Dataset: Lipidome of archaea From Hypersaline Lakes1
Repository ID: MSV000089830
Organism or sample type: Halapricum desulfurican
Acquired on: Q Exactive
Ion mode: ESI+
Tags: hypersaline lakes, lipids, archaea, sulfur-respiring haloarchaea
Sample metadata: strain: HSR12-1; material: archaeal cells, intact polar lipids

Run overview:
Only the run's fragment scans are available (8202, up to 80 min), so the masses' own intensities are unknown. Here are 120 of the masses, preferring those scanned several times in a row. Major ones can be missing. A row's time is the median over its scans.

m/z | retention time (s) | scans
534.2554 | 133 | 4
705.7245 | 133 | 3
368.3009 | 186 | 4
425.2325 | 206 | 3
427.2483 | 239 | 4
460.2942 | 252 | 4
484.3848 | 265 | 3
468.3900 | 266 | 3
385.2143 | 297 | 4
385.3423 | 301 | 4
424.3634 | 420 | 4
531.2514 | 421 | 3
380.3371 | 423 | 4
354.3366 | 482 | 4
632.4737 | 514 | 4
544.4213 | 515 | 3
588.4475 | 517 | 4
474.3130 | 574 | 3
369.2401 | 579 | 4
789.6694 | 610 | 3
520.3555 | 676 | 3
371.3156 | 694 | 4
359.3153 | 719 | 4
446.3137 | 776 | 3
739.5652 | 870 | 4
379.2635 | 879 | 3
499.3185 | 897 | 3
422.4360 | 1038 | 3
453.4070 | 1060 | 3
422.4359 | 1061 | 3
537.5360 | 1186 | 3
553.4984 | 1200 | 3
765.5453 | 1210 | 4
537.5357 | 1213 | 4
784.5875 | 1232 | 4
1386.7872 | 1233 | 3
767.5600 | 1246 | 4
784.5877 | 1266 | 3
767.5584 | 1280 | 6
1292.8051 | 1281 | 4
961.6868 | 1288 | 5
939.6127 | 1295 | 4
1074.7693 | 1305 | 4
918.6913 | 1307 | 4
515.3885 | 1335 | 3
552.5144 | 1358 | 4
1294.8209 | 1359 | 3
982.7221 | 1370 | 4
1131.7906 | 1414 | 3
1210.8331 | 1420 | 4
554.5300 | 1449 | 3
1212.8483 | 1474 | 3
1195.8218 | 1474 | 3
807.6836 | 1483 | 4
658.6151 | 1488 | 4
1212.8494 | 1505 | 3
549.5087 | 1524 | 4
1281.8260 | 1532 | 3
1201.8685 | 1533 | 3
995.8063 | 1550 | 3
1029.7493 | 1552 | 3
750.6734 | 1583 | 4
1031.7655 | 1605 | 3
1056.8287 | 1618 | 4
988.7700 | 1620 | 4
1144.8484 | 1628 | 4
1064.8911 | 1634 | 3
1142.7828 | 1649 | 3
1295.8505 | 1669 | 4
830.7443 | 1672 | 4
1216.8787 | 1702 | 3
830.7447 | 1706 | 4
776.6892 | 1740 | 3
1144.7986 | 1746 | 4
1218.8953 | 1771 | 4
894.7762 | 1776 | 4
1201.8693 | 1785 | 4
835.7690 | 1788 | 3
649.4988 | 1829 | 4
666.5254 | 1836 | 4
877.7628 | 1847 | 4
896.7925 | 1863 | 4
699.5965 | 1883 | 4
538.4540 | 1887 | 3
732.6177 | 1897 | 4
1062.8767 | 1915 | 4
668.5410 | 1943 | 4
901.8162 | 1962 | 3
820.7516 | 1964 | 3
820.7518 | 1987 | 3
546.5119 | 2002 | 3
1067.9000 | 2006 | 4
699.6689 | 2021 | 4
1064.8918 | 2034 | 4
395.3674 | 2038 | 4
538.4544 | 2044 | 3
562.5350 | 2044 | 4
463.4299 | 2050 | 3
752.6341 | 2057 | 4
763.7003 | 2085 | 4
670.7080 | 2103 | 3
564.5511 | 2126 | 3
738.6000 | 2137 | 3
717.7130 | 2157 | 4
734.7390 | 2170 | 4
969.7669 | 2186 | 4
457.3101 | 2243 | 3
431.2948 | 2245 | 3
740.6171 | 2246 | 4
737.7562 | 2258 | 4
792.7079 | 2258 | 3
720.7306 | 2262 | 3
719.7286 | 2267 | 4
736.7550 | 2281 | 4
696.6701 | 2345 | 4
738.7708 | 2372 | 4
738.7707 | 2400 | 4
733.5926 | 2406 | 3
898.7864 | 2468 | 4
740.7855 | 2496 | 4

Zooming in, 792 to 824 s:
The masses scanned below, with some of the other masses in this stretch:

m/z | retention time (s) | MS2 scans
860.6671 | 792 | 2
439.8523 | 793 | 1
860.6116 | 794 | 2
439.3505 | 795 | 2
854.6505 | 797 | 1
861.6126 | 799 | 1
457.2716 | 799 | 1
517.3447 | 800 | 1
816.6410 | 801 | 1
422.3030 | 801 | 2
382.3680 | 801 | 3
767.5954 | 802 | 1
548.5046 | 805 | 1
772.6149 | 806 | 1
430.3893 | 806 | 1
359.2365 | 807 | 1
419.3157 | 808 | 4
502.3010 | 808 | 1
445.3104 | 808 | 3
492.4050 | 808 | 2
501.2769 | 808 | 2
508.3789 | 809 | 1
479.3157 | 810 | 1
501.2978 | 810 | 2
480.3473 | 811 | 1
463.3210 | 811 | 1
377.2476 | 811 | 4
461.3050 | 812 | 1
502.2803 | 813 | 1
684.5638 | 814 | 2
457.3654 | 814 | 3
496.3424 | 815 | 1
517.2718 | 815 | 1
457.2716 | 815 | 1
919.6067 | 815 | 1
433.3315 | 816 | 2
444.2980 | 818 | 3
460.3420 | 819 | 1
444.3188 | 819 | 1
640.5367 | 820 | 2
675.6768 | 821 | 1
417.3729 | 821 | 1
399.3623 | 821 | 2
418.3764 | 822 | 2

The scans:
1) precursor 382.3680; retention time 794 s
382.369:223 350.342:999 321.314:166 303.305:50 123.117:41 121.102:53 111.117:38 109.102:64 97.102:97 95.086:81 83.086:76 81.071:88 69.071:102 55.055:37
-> Fragments: 109.102 C8H13+, 97.102 C7H13+, 95.086 C7H11+, 83.086 C6H11+, 81.071 C6H9+, 69.071 C5H9+. The ion is C24H48NO2+.

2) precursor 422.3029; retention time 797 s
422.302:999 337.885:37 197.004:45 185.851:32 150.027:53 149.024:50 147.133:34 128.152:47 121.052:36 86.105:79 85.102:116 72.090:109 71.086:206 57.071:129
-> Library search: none. No confident formula. Fragments with one fitting formula: 149.024 C8H5O3+, 121.052 C5H5N4+, 85.102 C6H13+. Possible markers: 149.024 (phthalate).

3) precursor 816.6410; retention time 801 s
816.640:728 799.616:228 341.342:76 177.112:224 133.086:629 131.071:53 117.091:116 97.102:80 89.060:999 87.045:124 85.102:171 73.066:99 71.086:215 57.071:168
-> Assigned ions: 799.616 C42H87O13+, 133.086 C6H13O3+, 89.060 C4H9O2+. Ion C42H90NO13+, likely [M+NH4]+ of C42H86O13; structure open. Class: Organooxygen compounds.

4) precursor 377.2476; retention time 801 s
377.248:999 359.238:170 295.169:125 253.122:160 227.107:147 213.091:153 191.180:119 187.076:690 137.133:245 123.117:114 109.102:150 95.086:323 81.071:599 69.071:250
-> Fragment formulas: 359.238 C26H31O+, 187.076 C12H11O2+, 137.133 C10H17+, 95.086 C7H11+, 81.071 C6H9+, 69.071 C5H9+. The ion is C26H33O2+. Class: Prenol lipids.

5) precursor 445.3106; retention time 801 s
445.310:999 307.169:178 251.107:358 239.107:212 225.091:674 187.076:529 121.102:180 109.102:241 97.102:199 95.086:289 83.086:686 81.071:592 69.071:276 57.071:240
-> Peaks explained: 251.107 C17H15O2+, 187.076 C12H11O2+, 95.086 C7H11+, 83.086 C6H11+, 81.071 C6H9+, 69.071 C5H9+. Tentatively Menaquinone-4, CC(C)=CCCC(C)=CCCC(C)=CCCC(C)=CCC1=C(C)C(=O)c2ccccc2C1=O or a related isomer (C31H40O2, [M+H]+). Class: Prenol lipids.
Chance of each structure: Menaquinone-4, CC(C)=CCCC(C)=CCCC(C)=CCCC(C)=CCC1=C(C)C(=O)c2ccccc2C1=O as [M+H]+ (0.29) | CC(C)=CCCC(C)=CCCC(C)=CCCC1(C)C=Cc2c(C)c(O)c3ccccc3c2O1 as [M+H]+ (0.27) | CC(C)=CCCC(C)=CCCC(C)=CCCC(C)(O)C=Cc1c(C)c(O)c2ccccc2c1O as [M+H-H2O]+ (0.05) | other (0.39)

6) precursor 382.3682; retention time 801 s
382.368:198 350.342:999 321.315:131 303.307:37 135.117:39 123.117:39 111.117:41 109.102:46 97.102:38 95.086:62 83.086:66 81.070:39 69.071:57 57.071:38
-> Peaks explained: 95.086 C7H11+, 83.086 C6H11+. The ion is C24H48NO2+.

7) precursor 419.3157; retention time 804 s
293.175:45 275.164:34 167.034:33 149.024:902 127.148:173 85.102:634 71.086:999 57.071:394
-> Fragments: 149.024 C8H5O3+, 71.086 C5H11+. Putatively Bis(3,5,5-trimethylhexyl) phthalate (C26H42O4, [M+H]+): C(CC(C)CC(C)(C)C)OC(=O)c1ccccc1C(=O)OCCC(C)CC(C)(C)C Ambiguous: Diisononyl phthalate (CC(C)CCCCCCOC(=O)c1ccccc1C(=O)OCCCCCCC(C)C) fits too.

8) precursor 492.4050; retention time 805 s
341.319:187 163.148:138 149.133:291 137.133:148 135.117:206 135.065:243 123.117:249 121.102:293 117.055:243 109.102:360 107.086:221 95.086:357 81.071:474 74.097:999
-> Fragment formulas: 109.102 C8H13+, 81.071 C6H9+. The ion is C30H54NO4+. Class: Prenol lipids.

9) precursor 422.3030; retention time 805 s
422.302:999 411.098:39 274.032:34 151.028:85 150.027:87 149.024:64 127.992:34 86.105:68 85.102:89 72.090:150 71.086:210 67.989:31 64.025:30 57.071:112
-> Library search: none. No confident formula. Fragments with one fitting formula: 85.102 C6H13+, 71.086 C5H11+.

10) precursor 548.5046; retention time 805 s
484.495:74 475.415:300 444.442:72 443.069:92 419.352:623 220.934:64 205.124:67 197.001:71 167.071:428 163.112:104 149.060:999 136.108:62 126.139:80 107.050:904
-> Assigned product ions: 475.415 C31H55O3+, 167.071 C9H11O3+, 149.060 C9H9O2+, 107.050 C7H7O+. Likely Irganox 1076, CCCCCCCCCCCCCCCCCCOC(=O)CCc1cc(C(C)(C)C)c(O)c(C(C)(C)C)c1 or a close isomer (C35H62O3, [M+NH4]+).

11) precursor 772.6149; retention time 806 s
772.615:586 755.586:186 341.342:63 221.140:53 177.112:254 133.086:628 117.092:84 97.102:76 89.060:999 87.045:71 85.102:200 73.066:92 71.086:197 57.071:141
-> Peaks explained: 133.086 C6H13O3+, 89.060 C4H9O2+. Ion C40H86NO12+, likely [M+NH4]+ of C40H82O12; structure open. Class: Organooxygen compounds.
Chance of each structure for C40H82O12 [M+NH4]+: CCCCCCCCCCCCCCCCCCOCCOCCOCCOCCOCCOCCOCCOCCOCCOCCOCCO (0.51) | other (0.49)

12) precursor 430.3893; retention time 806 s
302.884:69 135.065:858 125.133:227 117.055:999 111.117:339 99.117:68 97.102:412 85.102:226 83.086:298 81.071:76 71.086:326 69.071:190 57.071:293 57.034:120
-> Fragments: 135.065 C5H11O4+, 117.055 C5H9O3+, 97.102 C7H13+. Best ion formula, uncertain: C25H52NO4+.

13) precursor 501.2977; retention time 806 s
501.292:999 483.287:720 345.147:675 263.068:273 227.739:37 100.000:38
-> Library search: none. Ranked ion formulas (unconfirmed): C28H41N2O6+, score 0.26.

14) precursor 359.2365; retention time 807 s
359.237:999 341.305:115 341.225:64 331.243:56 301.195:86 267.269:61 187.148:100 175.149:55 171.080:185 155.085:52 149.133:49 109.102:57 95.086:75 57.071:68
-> Best ion formula, uncertain: C26H31O+. Another ion of the same compound would help confirm this.

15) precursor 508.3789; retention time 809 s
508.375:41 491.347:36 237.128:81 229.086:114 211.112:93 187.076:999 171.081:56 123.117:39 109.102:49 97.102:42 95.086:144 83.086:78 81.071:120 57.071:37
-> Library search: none. No confident formula. Fragments with one fitting formula: 171.081 C12H11O+, 95.086 C7H11+, 83.086 C6H11+, 81.071 C6H9+.

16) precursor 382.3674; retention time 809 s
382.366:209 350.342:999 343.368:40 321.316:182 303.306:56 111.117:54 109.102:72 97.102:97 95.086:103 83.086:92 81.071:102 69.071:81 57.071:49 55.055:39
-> Fragment formulas: 321.316 C22H41O+, 97.102 C7H13+, 95.086 C7H11+, 83.086 C6H11+, 81.071 C6H9+, 69.071 C5H9+. The ion is C24H48NO2+.

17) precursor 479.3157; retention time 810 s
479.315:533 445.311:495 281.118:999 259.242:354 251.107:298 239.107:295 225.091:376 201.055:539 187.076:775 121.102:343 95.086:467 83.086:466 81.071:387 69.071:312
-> Peaks explained: 201.055 C12H9O3+, 187.076 C12H11O2+, 95.086 C7H11+, 83.086 C6H11+. Best ion formula, uncertain: C31H43O4+.

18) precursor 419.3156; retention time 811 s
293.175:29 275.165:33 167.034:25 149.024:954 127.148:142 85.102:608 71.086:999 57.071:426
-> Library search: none. No confident formula. Fragments with one fitting formula: 149.024 C8H5O3+, 127.148 C9H19+, 85.102 C6H13+. Possible markers: 149.024 (phthalate).

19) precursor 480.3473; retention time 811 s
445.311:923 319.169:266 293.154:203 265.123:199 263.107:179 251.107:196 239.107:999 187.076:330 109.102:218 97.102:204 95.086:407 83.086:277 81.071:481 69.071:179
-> Best ion formula, uncertain: C31H46NO3+. Another ion of the same compound would help confirm this.

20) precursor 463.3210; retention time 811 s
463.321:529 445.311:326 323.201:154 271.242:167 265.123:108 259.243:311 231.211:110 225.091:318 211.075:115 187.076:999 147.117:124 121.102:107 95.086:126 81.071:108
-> Peaks explained: 259.243 C19H31+, 225.091 C15H13O2+, 187.076 C12H11O2+. Best ion formula, uncertain: C31H43O3+.

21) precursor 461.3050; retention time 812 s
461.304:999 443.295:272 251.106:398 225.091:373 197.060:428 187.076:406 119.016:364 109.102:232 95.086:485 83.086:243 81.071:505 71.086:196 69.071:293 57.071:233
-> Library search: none. Ranked ion formulas (unconfirmed): C23H45N2O5S+, score 0.72. The first would be C23H44N2O5S as [M+H]+. Under C23H45N2O5S+: assigned product ions: 251.106 C9H19N2O4S+, 187.076 C12H11O2+, 119.016 C4H7O2S+, 95.086 C7H11+, 81.071 C6H9+, 69.071 C5H9+. Losses from the precursor: H2O to 443.295.

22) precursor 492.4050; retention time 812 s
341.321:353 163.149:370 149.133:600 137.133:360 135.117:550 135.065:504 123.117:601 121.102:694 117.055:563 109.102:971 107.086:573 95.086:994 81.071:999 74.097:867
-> Assigned product ions: 149.133 C11H17+, 123.117 C9H15+, 121.102 C9H13+, 109.102 C8H13+, 95.086 C7H11+, 81.071 C6H9+. The ion is C30H54NO4+. Class: Prenol lipids.

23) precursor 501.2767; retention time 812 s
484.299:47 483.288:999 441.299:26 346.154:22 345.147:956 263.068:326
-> Best ion formula, uncertain: C31H42KO3+. Another ion of the same compound would help confirm this. Much of the strong signal is not assigned to this ion.

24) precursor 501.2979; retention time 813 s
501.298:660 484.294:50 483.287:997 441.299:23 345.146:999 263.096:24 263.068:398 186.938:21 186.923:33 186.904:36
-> Best ion formula, uncertain: C31H42NaO4+. Another ion of the same compound would help confirm this.

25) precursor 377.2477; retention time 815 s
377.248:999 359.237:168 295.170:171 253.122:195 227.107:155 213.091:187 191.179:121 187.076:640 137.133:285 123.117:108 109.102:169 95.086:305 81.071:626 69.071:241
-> Fragments: 213.091 C14H13O2+, 187.076 C12H11O2+, 137.133 C10H17+, 95.086 C7H11+, 81.071 C6H9+, 69.071 C5H9+. Tentatively CC(C)=CCCC(C)=CCCC(C)=CCC1=C(C)C(=O)c2ccccc2C1=O or a related isomer (C26H32O2, [M+H]+). Class: Prenol lipids.
Chance of each structure for C26H32O2 [M+H]+: CC(C)=CCCC(C)=CCCC(C)=CCC1=C(C)C(=O)c2ccccc2C1=O (0.44) | CC(C)=CCCC(C)=CCCC1(C)C=Cc2c(C)c(O)c3ccccc3c2O1 (0.08) | other (0.48)

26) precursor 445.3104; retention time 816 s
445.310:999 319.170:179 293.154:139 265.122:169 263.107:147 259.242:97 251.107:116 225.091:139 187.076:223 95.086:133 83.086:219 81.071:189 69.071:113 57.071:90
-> Fragment formulas: 263.107 C18H15O2+, 225.091 C15H13O2+, 187.076 C12H11O2+, 95.086 C7H11+, 83.086 C6H11+, 81.071 C6H9+. Tentatively Menaquinone-4, CC(C)=CCCC(C)=CCCC(C)=CCCC(C)=CCC1=C(C)C(=O)c2ccccc2C1=O or a related isomer (C31H40O2, [M+H]+). Class: Prenol lipids.
Chance of each structure: Menaquinone-4, CC(C)=CCCC(C)=CCCC(C)=CCCC(C)=CCC1=C(C)C(=O)c2ccccc2C1=O as [M+H]+ (0.28) | CC(C)=CCCC(C)=CCCC(C)=CCCC1(C)C=Cc2c(C)c(O)c3ccccc3c2O1 as [M+H]+ (0.27) | CC(C)=CCCC(C)=CCCC(C)=CCCC(C)(O)C=Cc1c(C)c(O)c2ccccc2c1O as [M+H-H2O]+ (0.05) | other (0.40)

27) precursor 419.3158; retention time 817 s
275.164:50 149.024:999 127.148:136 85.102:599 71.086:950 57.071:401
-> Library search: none. No confident formula. Fragments with one fitting formula: 149.024 C8H5O3+, 127.148 C9H19+, 85.102 C6H13+. Possible markers: 149.024 (phthalate).

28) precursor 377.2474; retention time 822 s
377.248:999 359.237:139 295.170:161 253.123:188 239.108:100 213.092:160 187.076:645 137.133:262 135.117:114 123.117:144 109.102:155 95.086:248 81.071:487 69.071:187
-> Peaks explained: 187.076 C12H11O2+, 137.133 C10H17+, 95.086 C7H11+, 81.071 C6H9+. Tentatively CC(C)=CCCC(C)=CCCC(C)=CCC1=C(C)C(=O)c2ccccc2C1=O or a related isomer (C26H32O2, [M+H]+).
Chance of each structure for C26H32O2 [M+H]+: CC(C)=CCCC(C)=CCCC(C)=CCC1=C(C)C(=O)c2ccccc2C1=O (0.44) | CC(C)=CCCC(C)=CCCC1(C)C=Cc2c(C)c(O)c3ccccc3c2O1 (0.08) | other (0.48)

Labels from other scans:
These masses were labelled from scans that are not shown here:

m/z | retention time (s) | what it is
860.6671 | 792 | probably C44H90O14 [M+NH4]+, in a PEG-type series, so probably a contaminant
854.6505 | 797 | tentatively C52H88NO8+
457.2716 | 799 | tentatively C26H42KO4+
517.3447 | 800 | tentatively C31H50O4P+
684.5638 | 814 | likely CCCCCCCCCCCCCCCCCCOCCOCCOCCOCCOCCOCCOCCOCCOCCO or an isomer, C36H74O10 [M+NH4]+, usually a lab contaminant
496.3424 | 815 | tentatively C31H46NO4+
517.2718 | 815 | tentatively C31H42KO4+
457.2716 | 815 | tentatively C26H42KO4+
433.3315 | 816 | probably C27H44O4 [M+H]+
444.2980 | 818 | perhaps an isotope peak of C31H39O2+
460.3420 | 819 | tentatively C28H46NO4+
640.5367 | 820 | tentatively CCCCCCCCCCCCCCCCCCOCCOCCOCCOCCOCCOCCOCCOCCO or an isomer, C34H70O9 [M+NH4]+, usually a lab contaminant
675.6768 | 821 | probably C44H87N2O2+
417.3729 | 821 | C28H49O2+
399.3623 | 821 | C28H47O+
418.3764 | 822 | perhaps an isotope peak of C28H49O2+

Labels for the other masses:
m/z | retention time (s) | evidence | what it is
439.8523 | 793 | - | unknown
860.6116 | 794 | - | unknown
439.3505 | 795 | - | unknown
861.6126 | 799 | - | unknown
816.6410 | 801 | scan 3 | probably C42H86O13 [M+NH4]+, in a PEG-type series, so probably a contaminant
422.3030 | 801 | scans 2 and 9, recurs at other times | unknown (perhaps background, or a peak's tail)
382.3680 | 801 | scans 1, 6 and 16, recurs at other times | probably C24H48NO2+ (perhaps background, or a peak's tail)
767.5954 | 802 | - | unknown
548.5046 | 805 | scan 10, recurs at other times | likely Irganox 1076 or an isomer, C35H62O3 [M+NH4]+, usually a lab contaminant (perhaps background, or a peak's tail)
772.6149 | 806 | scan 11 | probably C40H82O12 [M+NH4]+, in a PEG-type series, so probably a contaminant
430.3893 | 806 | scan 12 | tentatively C25H52NO4+
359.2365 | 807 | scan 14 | tentatively C26H31O+
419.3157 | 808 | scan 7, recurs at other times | putatively Bis(3,5,5-trimethylhexyl) phthalate or an isomer, C26H42O4 [M+H]+, usually a lab contaminant (perhaps background, or a peak's tail)
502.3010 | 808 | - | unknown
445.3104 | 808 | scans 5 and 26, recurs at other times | tentatively Menaquinone-4 or an isomer, C31H40O2 [M+H]+ (perhaps background, or a peak's tail)
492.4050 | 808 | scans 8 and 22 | C30H54NO4+
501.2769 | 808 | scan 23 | tentatively C31H42KO3+ (the spectrum may be mixed)
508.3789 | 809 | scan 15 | unknown
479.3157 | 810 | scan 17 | tentatively C31H43O4+
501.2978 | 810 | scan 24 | tentatively C31H42NaO4+
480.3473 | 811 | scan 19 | tentatively C31H46NO3+
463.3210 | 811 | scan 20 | tentatively C31H43O3+
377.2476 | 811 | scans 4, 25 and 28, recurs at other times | tentatively CC(C)=CCCC(C)=CCCC(C)=CCC1=C(C)C(=O)c2ccccc2C1=O or an isomer, C26H32O2 [M+H]+ (perhaps background, or a peak's tail)
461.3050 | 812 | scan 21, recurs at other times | unknown (perhaps background, or a peak's tail)
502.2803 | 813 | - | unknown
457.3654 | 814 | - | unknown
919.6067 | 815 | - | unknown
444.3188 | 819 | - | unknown